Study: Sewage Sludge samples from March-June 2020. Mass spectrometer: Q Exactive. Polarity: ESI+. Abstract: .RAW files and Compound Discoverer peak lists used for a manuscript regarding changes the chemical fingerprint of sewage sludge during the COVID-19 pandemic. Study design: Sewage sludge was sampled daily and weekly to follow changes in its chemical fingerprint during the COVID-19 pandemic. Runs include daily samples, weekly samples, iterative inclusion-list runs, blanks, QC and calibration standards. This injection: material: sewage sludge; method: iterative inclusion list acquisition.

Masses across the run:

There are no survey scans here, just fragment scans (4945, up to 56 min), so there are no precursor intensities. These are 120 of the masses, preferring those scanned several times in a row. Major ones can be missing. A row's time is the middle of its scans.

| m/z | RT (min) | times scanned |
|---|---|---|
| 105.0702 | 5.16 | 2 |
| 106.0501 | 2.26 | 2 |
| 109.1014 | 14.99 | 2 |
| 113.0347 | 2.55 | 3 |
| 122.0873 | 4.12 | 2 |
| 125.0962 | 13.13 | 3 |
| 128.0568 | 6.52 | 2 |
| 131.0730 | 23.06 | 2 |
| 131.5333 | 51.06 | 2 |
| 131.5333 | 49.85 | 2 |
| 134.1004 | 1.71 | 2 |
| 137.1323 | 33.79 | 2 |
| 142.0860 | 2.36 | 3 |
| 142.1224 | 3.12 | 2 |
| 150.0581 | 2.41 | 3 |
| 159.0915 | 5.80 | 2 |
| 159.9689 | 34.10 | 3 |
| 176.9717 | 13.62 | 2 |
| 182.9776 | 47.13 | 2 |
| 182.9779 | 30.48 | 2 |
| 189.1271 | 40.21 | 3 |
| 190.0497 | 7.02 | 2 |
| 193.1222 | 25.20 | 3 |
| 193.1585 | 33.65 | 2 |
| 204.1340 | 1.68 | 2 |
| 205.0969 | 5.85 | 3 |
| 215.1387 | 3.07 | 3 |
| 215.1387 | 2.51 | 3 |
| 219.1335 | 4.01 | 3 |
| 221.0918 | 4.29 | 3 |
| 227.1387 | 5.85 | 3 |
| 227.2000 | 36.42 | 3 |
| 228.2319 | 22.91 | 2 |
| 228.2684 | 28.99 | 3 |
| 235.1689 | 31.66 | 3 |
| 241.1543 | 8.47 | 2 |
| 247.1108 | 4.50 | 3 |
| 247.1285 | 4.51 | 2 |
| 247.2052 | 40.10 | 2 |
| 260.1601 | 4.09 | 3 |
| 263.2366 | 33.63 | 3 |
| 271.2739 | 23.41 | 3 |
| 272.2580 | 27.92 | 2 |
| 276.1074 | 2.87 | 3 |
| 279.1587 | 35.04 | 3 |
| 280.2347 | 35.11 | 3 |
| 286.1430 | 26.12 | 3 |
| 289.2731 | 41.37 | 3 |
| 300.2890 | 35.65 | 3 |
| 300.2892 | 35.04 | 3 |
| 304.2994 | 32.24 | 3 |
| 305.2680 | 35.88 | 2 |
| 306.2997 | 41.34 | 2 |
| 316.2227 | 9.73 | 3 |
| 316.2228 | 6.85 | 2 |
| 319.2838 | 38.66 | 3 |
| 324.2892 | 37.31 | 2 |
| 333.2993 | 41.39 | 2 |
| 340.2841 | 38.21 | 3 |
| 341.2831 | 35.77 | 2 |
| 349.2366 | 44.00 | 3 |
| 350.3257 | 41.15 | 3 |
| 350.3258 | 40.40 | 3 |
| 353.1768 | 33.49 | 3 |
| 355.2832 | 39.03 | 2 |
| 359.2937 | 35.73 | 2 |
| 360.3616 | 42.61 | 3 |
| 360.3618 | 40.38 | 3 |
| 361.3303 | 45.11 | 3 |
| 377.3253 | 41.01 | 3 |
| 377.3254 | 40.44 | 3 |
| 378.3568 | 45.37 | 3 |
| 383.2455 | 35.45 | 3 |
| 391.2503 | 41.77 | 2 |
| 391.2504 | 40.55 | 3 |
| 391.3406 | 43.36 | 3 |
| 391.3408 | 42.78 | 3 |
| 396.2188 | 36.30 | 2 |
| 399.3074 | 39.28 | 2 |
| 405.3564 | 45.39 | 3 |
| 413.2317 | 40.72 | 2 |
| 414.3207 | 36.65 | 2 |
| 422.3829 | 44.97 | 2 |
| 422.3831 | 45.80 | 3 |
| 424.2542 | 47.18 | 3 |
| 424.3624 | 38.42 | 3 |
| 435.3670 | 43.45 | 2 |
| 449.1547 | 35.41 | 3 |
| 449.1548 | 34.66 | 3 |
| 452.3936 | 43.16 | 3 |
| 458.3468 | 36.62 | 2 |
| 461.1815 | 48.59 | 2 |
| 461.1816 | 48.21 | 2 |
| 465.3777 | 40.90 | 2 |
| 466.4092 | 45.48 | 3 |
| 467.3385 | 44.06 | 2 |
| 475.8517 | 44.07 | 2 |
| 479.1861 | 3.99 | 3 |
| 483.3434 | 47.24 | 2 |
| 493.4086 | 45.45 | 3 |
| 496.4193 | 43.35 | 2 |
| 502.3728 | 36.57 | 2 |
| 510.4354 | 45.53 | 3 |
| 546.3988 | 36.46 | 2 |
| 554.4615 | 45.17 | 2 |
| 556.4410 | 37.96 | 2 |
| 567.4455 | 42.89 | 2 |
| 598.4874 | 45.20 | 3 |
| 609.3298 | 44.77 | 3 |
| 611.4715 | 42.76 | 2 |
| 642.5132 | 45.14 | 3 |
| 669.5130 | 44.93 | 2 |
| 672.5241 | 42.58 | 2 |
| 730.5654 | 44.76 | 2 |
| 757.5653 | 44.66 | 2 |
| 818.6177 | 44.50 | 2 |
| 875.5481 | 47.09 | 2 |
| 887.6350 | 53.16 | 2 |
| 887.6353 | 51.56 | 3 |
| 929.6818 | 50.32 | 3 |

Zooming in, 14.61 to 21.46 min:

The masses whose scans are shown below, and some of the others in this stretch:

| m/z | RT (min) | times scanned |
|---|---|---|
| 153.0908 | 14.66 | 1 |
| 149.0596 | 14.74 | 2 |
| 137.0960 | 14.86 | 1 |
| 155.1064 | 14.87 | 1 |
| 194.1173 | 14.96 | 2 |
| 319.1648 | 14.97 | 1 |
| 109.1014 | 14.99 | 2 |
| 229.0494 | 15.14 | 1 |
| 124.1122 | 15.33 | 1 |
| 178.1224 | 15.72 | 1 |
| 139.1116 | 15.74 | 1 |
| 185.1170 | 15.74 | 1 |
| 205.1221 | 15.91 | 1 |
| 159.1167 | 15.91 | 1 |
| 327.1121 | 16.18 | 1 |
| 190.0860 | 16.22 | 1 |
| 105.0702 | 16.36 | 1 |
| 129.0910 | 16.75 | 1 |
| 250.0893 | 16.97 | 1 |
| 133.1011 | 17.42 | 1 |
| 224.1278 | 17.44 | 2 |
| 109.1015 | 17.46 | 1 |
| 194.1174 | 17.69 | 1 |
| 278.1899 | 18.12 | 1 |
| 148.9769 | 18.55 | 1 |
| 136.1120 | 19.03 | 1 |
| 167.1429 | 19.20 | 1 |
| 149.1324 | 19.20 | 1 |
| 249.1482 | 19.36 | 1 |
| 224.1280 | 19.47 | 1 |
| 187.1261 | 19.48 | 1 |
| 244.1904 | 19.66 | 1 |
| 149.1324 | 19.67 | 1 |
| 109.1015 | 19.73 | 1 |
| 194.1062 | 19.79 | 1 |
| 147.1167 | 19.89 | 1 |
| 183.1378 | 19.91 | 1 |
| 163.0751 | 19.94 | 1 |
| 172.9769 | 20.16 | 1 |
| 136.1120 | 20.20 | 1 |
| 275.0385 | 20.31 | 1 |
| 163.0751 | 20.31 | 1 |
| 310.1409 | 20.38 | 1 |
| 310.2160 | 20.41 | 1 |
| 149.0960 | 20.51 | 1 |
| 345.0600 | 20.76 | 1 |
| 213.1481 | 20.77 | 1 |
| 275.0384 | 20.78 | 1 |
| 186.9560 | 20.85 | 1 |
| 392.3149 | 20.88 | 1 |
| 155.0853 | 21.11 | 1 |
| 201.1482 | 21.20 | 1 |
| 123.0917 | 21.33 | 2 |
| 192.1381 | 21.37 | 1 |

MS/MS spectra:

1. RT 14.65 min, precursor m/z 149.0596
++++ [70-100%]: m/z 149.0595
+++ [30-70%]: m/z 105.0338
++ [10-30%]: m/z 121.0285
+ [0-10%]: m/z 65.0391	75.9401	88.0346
Likely formula C9H8O2 ([M+H]+, ion C9H9O2+).
Peak formulas, by exact mass:
- 65.0391 = C5H5+
- 105.0338 = C7H5O+
- 121.0285 = C7H5O2+
- 149.0595 = C9H9O2+ (precursor)
Candidates for C9H8O2 [M+H]+, with the chance of each:
- Vinyl benzoate, C=COC(=O)c1ccccc1 0.35
- 2H-1,5-benzodioxepine, C1=COc2ccccc2OC1 0.06
- other 0.59

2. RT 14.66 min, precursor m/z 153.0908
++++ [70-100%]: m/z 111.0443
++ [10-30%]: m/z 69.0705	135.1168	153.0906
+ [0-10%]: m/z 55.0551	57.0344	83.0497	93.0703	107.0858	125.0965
Ion formula C9H13O2+; adduct and structure open.
Peak formulas, by exact mass:
- 55.0551 = C4H7+
- 57.0344 = C3H5O+
- 69.0705 = C5H9+
- 83.0497 = C5H7O+
- 93.0703 = C7H9+
- 107.0858 = C8H11+
- 111.0443 = C6H7O2+
- 125.0965 = C8H13O+
- 153.0906 = C9H13O2+ (precursor)
Candidates, with the chance of each:
- 2-Isopropyl-1,4-benzenediol, CC(C)c1cc(O)ccc1O as [M+H]+ 0.07
- 4-hydroxybut-2-enyl 3-methylbut-2-enoate, CC(C)=CC(=O)OCC=CCO as [M+H-H2O]+ 0.03
- other 0.90

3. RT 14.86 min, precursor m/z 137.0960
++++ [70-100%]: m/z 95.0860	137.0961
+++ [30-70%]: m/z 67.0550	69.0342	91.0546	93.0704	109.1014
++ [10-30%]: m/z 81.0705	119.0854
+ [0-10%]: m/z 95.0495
Ion formula C9H13O+; adduct and structure open.
Peak formulas, by exact mass:
- 67.0550 = C5H7+
- 69.0342 = C4H5O+
- 81.0705 = C6H9+
- 91.0546 = C7H7+
- 93.0704 = C7H9+
- 95.0495 = C6H7O+
- 95.0860 = C7H11+
- 109.1014 = C8H13+
- 119.0854 = C9H11+
- 137.0961 = C9H13O+ (precursor)

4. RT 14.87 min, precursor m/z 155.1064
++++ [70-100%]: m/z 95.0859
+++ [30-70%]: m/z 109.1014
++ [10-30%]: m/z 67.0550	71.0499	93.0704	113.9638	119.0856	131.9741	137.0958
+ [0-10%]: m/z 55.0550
Likely formula C9H14O2 ([M+H]+, ion C9H15O2+).
Peak formulas, by exact mass:
- 55.0550 = C4H7+
- 67.0550 = C5H7+
- 71.0499 = C4H7O+
- 93.0704 = C7H9+
- 95.0859 = C7H11+
- 109.1014 = C8H13+
- 119.0856 = C9H11+
- 137.0958 = C9H13O+
Candidates for C9H14O2 [M+H]+, with the chance of each:
- Octahydrocoumarin, trans-(-)-, O=C1CCC2CCCCC2O1 0.10
- 5-pent-1-enyloxolan-2-one, CCCC=CC1CCC(=O)O1 0.10
- Boschnialactone, CC1CCC2CC(=O)OCC12 0.03
- other 0.77

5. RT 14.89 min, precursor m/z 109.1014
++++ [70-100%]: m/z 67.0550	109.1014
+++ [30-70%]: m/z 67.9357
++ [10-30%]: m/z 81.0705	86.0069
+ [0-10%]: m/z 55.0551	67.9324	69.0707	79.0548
Ion formula C8H13+; adduct and structure open.
Peak formulas, by exact mass:
- 55.0551 = C4H7+
- 67.0550 = C5H7+
- 79.0548 = C6H7+
- 81.0705 = C6H9+
- 109.1014 = C8H13+ (precursor)

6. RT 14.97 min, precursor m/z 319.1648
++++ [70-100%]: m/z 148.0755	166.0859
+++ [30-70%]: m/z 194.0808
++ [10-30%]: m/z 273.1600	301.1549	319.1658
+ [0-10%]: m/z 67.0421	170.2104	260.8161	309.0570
Likely formula C17H22N2O4 ([M+H]+, ion C17H23N2O4+).
Peak formulas, by exact mass:
- 148.0755 = C9H10NO+
- 166.0859 = C9H12NO2+
- 194.0808 = C10H12NO3+
- 273.1600 = C16H21N2O2+
- 301.1549 = C17H21N2O3+
- 319.1658 = C17H23N2O4+ (precursor)

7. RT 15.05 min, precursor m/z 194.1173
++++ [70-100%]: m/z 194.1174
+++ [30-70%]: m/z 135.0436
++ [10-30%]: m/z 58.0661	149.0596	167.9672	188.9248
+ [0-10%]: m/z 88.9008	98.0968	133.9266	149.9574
Ion formula C11H16NO2+; adduct and structure open.
Peak formulas, by exact mass:
- 58.0661 = C3H8N+
- 98.0968 = C6H12N+
- 135.0436 = C8H7O2+
- 149.0596 = C9H9O2+
- 194.1174 = C11H16NO2+ (precursor)
Candidates for C11H15NO2 [M+H]+, with the chance of each:
- 3,4-Methylenedioxy-N-methylamphetamine (MDMA), CNC(C)Cc1ccc2c(c1)OCO2 0.41
- 1,3-Benzodioxolylbutanamine, CCC(N)Cc1ccc2c(c1)OCO2 0.07
- Lobivine, CN(C)CCc1ccc2c(c1)OCO2 0.06
- 3,4-Methylenedioxyphentermine, CC(C)(N)Cc1ccc2c(c1)OCO2 0.04
- other 0.42

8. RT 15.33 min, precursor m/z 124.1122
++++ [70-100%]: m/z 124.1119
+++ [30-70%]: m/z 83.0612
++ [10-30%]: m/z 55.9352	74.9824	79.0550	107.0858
Losses from the precursor: NH3 to 107.0858, C2H7N to 79.0550. Small ions: 107.0858 C8H11+.

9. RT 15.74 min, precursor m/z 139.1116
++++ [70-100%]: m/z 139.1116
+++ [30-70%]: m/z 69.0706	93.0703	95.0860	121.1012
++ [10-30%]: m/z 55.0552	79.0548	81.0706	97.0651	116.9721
Ion formula C9H15O+; adduct and structure open.
Peak formulas, by exact mass:
- 55.0552 = C4H7+
- 69.0706 = C5H9+
- 79.0548 = C6H7+
- 81.0706 = C6H9+
- 93.0703 = C7H9+
- 95.0860 = C7H11+
- 97.0651 = C6H9O+
- 121.1012 = C9H13+
- 139.1116 = C9H15O+ (precursor)

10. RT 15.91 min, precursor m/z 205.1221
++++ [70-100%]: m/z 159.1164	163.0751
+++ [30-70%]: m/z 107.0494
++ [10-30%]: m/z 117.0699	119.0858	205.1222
2-Hydroxyibuprofen, CC(C(=O)O)c1ccc(CC(C)(C)O)cc1; C13H18O3, [M+H-H2O]+. No standard was run. Likely class: Phenylpropanoic acids.
Peak formulas, by exact mass:
- 107.0494 = C7H7O+
- 117.0699 = C9H9+
- 119.0858 = C9H11+
- 159.1164 = C12H15+
- 163.0751 = C10H11O2+
- 205.1222 = C13H17O2+ (precursor)
Candidates for C13H18O3 [M+H-H2O]+, with the chance of each:
- 2-Hydroxyibuprofen, CC(C(=O)O)c1ccc(CC(C)(C)O)cc1 0.93
- 1-Hydroxyibuprofen, CC(C(=O)O)c1ccc(C(O)C(C)C)cc1 0.03
- other 0.04

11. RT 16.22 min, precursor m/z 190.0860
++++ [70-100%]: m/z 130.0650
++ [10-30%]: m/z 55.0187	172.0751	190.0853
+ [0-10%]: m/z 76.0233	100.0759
Likely formula C11H11NO2 ([M+H]+, ion C11H12NO2+).
Peak formulas, by exact mass:
- 55.0187 = C3H3O+
- 130.0650 = C9H8N+
- 190.0853 = C11H12NO2+ (precursor)
Candidates for C11H11NO2 [M+H]+, with the chance of each:
- Indole-3-propionic acid, O=C(O)CCc1c[nH]c2ccccc12 0.44
- other 0.56

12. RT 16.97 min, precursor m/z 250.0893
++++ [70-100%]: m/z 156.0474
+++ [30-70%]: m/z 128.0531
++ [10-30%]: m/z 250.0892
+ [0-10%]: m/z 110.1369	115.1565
Ion formula probably C13H16NO2S+.
Peak formulas, by exact mass:
- 128.0531 = C6H10NS+
- 156.0474 = C7H10NOS+
- 250.0892 = C13H16NO2S+ (precursor)

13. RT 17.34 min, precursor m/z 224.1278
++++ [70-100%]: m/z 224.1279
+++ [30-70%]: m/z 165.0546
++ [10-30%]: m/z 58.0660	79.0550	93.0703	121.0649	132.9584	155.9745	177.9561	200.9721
Ion formula C12H18NO3+; adduct and structure open.
Peak formulas, by exact mass:
- 58.0660 = C3H8N+
- 79.0550 = C6H7+
- 93.0703 = C7H9+
- 121.0649 = C8H9O+
- 165.0546 = C9H9O3+
- 224.1279 = C12H18NO3+ (precursor)

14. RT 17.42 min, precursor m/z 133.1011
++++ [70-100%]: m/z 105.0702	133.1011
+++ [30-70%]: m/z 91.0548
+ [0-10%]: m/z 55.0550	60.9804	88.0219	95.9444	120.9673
Ion formula C10H13+; adduct and structure open.
Peak formulas, by exact mass:
- 91.0548 = C7H7+
- 105.0702 = C8H9+
- 133.1011 = C10H13+ (precursor)

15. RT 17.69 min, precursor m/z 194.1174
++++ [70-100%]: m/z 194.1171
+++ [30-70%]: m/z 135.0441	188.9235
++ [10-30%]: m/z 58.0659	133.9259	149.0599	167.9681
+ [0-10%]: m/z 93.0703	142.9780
Ion formula C11H16NO2+; adduct and structure open.
Peak formulas, by exact mass:
- 58.0659 = C3H8N+
- 93.0703 = C7H9+
- 135.0441 = C8H7O2+
- 149.0599 = C9H9O2+
- 194.1171 = C11H16NO2+ (precursor)
Candidates for C11H15NO2 [M+H]+, with the chance of each:
- 3,4-Methylenedioxy-N-methylamphetamine (MDMA), CNC(C)Cc1ccc2c(c1)OCO2 0.42
- 1,3-Benzodioxolylbutanamine, CCC(N)Cc1ccc2c(c1)OCO2 0.07
- Lobivine, CN(C)CCc1ccc2c(c1)OCO2 0.06
- 3,4-Methylenedioxyphentermine, CC(C)(N)Cc1ccc2c(c1)OCO2 0.04
- other 0.41

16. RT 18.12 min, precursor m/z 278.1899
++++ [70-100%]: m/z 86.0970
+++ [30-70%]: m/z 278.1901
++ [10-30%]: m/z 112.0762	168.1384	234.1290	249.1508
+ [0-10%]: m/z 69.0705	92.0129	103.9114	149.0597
Ion formula C20H24N+; adduct and structure open.
Peak formulas, by exact mass:
- 69.0705 = C5H9+
- 86.0970 = C5H12N+
- 234.1290 = C17H16N+
- 278.1901 = C20H24N+ (precursor)

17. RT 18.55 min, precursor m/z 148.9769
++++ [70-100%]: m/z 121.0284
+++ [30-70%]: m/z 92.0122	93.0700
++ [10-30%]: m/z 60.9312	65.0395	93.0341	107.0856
Unknown.

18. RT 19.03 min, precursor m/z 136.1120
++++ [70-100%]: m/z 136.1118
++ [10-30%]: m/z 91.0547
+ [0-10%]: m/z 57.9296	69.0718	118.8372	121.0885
Ion formula C9H14N+; adduct and structure open.
Peak formulas, by exact mass:
- 91.0547 = C7H7+
- 121.0885 = C8H11N+•
- 136.1118 = C9H14N+ (precursor)

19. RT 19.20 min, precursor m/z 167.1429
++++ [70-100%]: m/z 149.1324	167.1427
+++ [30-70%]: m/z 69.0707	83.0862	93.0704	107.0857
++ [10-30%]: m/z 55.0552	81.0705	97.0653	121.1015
Ion formula C11H19O+; adduct and structure open.
Peak formulas, by exact mass:
- 55.0552 = C4H7+
- 69.0707 = C5H9+
- 81.0705 = C6H9+
- 83.0862 = C6H11+
- 93.0704 = C7H9+
- 97.0653 = C6H9O+
- 107.0857 = C8H11+
- 121.1015 = C9H13+
- 149.1324 = C11H17+
- 167.1427 = C11H19O+ (precursor)

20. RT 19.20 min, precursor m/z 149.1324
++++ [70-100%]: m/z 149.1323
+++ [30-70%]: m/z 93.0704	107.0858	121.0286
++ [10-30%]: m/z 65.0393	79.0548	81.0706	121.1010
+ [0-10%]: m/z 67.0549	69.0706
Ion formula C11H17+; adduct and structure open.
Peak formulas, by exact mass:
- 65.0393 = C5H5+
- 67.0549 = C5H7+
- 69.0706 = C5H9+
- 79.0548 = C6H7+
- 81.0706 = C6H9+
- 93.0704 = C7H9+
- 107.0858 = C8H11+
- 121.1010 = C9H13+
- 149.1323 = C11H17+ (precursor)

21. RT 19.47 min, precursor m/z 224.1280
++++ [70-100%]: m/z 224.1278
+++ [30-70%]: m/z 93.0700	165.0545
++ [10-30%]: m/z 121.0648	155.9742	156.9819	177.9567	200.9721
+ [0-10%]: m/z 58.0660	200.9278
Ion formula C12H18NO3+; adduct and structure open.
Peak formulas, by exact mass:
- 58.0660 = C3H8N+
- 93.0700 = C7H9+
- 121.0648 = C8H9O+
- 165.0545 = C9H9O3+
- 224.1278 = C12H18NO3+ (precursor)

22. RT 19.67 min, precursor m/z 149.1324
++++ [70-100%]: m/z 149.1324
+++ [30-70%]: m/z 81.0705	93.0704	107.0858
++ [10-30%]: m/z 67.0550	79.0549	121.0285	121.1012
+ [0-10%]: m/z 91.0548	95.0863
Ion formula C11H17+; adduct and structure open.
Peak formulas, by exact mass:
- 67.0550 = C5H7+
- 79.0549 = C6H7+
- 81.0705 = C6H9+
- 91.0548 = C7H7+
- 93.0704 = C7H9+
- 95.0863 = C7H11+
- 107.0858 = C8H11+
- 121.1012 = C9H13+
- 149.1324 = C11H17+ (precursor)

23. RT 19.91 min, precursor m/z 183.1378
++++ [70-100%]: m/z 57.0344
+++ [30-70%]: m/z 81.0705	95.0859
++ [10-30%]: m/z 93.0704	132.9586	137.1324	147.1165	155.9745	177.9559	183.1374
Ion formula C11H19O2+; adduct and structure open.
Peak formulas, by exact mass:
- 57.0344 = C3H5O+
- 81.0705 = C6H9+
- 93.0704 = C7H9+
- 95.0859 = C7H11+
- 137.1324 = C10H17+
- 147.1165 = C11H15+
- 183.1374 = C11H19O2+ (precursor)

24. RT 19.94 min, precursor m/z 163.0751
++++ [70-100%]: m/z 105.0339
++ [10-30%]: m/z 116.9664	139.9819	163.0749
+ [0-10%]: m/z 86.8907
Likely formula C10H10O2 ([M+H]+, ion C10H11O2+).
Peak formulas, by exact mass:
- 105.0339 = C7H5O+
- 163.0749 = C10H11O2+ (precursor)
Candidates for C10H10O2 [M+H]+, with the chance of each:
- Allyl benzoate, C=CCOC(=O)c1ccccc1 0.31
- Benzoylacetone, CC(=O)CC(=O)c1ccccc1 0.10
- 1-(7-methoxycyclohepta-1,3,4,6-tetraen-1-yl)ethanone, COC1=CC=C=CC=C1C(C)=O 0.07
- other 0.52

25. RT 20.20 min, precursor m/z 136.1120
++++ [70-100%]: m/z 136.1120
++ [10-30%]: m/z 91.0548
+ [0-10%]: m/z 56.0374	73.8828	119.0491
Ion formula C9H14N+; adduct and structure open.
Peak formulas, by exact mass:
- 91.0548 = C7H7+
- 136.1120 = C9H14N+ (precursor)

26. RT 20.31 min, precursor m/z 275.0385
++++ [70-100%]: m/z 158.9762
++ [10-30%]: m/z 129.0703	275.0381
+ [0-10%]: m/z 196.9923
Ion formula C16H13Cl2+; adduct and structure open.
Peak formulas, by exact mass:
- 129.0703 = C10H9+
- 158.9762 = C7H5Cl2+
- 196.9923 = C10H7Cl2+
- 275.0381 = C16H13Cl2+ (precursor)
Candidates for C16H14Cl2O [M+H-H2O]+, with the chance of each:
- 4-(3,4-dichlorophenyl)-1,2,3,4-tetrahydronaphthalen-1-ol, OC1CCC(c2ccc(Cl)c(Cl)c2)c2ccccc21 0.16
- other 0.84

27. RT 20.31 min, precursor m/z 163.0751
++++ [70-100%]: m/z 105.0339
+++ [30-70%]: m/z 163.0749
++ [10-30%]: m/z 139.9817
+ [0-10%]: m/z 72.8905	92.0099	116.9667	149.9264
Ion formula C10H11O2+; adduct and structure open.
Peak formulas, by exact mass:
- 105.0339 = C7H5O+
- 163.0749 = C10H11O2+ (precursor)
Candidates for C10H10O2 [M+H]+, with the chance of each:
- Allyl benzoate, C=CCOC(=O)c1ccccc1 0.30
- Benzoylacetone, CC(=O)CC(=O)c1ccccc1 0.17
- other 0.53

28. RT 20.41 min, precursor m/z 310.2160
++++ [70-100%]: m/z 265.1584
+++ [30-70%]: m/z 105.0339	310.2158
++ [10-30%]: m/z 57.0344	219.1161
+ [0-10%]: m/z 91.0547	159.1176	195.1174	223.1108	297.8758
Ion formula C21H28NO+; adduct and structure open. Likely class: Benzene and substituted derivatives.
Peak formulas, by exact mass:
- 57.0344 = C3H5O+
- 91.0547 = C7H7+
- 105.0339 = C7H5O+
- 159.1176 = C12H15+
- 195.1174 = C15H15+
- 265.1584 = C19H21O+
- 310.2158 = C21H28NO+ (precursor)

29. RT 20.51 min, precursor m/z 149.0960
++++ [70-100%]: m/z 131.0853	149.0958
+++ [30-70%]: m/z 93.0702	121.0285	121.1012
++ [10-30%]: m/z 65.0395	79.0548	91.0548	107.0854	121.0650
Ion formula C10H13O+; adduct and structure open.
Peak formulas, by exact mass:
- 65.0395 = C5H5+
- 79.0548 = C6H7+
- 91.0548 = C7H7+
- 93.0702 = C7H9+
- 107.0854 = C8H11+
- 121.0650 = C8H9O+
- 121.1012 = C9H13+
- 131.0853 = C10H11+
- 149.0958 = C10H13O+ (precursor)

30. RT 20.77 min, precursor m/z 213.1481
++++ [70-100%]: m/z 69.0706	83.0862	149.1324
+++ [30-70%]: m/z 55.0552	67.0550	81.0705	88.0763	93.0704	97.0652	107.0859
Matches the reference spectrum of Dodecanedioic acid. Formula C12H22O4, ion [M+H-H2O]+, structure O=C(O)CCCCCCCCCCC(=O)O. Branching and double-bond position are not determined by this spectrum.
Peak formulas, by exact mass:
- 55.0552 = C4H7+
- 67.0550 = C5H7+
- 69.0706 = C5H9+
- 81.0705 = C6H9+
- 83.0862 = C6H11+
- 93.0704 = C7H9+
- 97.0652 = C6H9O+
- 107.0859 = C8H11+
- 149.1324 = C11H17+

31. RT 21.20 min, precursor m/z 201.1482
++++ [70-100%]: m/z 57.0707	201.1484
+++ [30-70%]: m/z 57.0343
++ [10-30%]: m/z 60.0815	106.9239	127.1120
Ion formula C11H21O3+; adduct and structure open.
Peak formulas, by exact mass:
- 57.0343 = C3H5O+
- 57.0707 = C4H9+
- 127.1120 = C8H15O+
- 201.1484 = C11H21O3+ (precursor)

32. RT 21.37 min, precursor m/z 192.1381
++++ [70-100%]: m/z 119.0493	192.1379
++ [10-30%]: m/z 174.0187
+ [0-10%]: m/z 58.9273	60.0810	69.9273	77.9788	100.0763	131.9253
Ion formula C12H18NO+; adduct and structure open.
Peak formulas, by exact mass:
- 60.0810 = C3H10N+
- 100.0763 = C5H10NO+
- 119.0493 = C8H7O+
- 192.1379 = C12H18NO+ (precursor)

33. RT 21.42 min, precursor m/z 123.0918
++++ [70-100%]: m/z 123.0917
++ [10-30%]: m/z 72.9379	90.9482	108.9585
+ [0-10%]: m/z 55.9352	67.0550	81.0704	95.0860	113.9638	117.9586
Ion formula probably C7H11N2+. The call may need more than this one scan.

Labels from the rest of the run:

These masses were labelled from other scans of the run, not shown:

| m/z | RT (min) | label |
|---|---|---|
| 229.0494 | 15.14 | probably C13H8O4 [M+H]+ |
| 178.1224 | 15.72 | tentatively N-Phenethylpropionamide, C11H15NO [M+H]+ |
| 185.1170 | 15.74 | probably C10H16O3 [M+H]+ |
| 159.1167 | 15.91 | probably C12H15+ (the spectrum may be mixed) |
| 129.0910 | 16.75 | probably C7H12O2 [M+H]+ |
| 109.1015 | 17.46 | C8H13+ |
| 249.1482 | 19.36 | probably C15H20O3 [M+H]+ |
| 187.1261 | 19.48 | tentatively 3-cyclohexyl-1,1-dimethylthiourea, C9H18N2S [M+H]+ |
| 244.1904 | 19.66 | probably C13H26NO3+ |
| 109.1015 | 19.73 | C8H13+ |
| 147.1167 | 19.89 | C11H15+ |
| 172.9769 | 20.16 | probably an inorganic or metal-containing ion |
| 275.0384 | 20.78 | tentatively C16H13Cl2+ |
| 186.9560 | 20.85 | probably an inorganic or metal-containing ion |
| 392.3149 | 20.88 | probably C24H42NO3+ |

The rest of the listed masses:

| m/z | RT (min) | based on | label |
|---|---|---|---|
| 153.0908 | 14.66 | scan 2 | C9H13O2+ |
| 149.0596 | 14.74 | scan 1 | probably C9H8O2 [M+H]+ |
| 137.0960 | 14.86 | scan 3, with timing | probably [M+H-H2O]+ of the molecule that gives 155.1064 (C9H14O2) |
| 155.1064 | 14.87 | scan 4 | probably C9H14O2 [M+H]+ |
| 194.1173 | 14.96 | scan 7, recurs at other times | C11H16NO2+ (perhaps background, or a peak's tail) |
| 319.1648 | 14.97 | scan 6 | probably C17H22N2O4 [M+H]+ |
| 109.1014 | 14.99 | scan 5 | C8H13+ |
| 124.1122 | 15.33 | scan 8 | unlabelled |
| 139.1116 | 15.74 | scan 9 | C9H15O+ |
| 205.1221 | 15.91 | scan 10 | 2-Hydroxyibuprofen, C13H18O3 [M+H-H2O]+ |
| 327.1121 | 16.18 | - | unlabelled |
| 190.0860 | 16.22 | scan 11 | probably C11H11NO2 [M+H]+ |
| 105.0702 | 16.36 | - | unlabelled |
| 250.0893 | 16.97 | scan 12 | tentatively C13H16NO2S+ |
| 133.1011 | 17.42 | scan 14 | C10H13+ |
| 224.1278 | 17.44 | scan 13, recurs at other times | C12H18NO3+ (perhaps background, or a peak's tail) |
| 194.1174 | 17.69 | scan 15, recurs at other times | C11H16NO2+ (perhaps background, or a peak's tail) |
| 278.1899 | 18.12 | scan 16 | C20H24N+ |
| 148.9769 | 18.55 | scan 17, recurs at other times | unlabelled (perhaps background, or a peak's tail) |
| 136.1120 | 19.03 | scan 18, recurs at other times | C9H14N+ (perhaps background, or a peak's tail) |
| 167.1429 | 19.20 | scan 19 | C11H19O+ |
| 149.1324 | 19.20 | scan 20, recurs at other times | C11H17+ (perhaps background, or a peak's tail) |
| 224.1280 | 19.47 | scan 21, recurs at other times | C12H18NO3+ (perhaps background, or a peak's tail) |
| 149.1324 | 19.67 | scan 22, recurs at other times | C11H17+ (perhaps background, or a peak's tail) |
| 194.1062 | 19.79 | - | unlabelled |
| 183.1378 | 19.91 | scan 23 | C11H19O2+ |
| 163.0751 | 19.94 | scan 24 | probably C10H10O2 [M+H]+ |
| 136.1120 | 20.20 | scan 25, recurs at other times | C9H14N+ (perhaps background, or a peak's tail) |
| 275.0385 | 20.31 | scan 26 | C16H13Cl2+ |
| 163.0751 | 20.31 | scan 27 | C10H11O2+ |
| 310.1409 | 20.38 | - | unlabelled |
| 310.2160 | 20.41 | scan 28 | C21H28NO+ |
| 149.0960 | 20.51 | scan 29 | C10H13O+ |
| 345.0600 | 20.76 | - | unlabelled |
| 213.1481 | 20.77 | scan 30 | putatively Dodecanedioic acid or an isomer, C12H22O4 [M+H-H2O]+ |
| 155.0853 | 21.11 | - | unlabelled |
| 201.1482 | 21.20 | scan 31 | C11H21O3+ |
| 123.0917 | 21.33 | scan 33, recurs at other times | tentatively C7H11N2+ (perhaps background, or a peak's tail) |
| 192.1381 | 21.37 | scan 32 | C12H18NO+ |

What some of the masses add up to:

- At 14.87 min, 2 masses probably come from one molecule, C9H14O2: 155.1064 [M+H]+ and 137.0960 [M+H-H2O]+.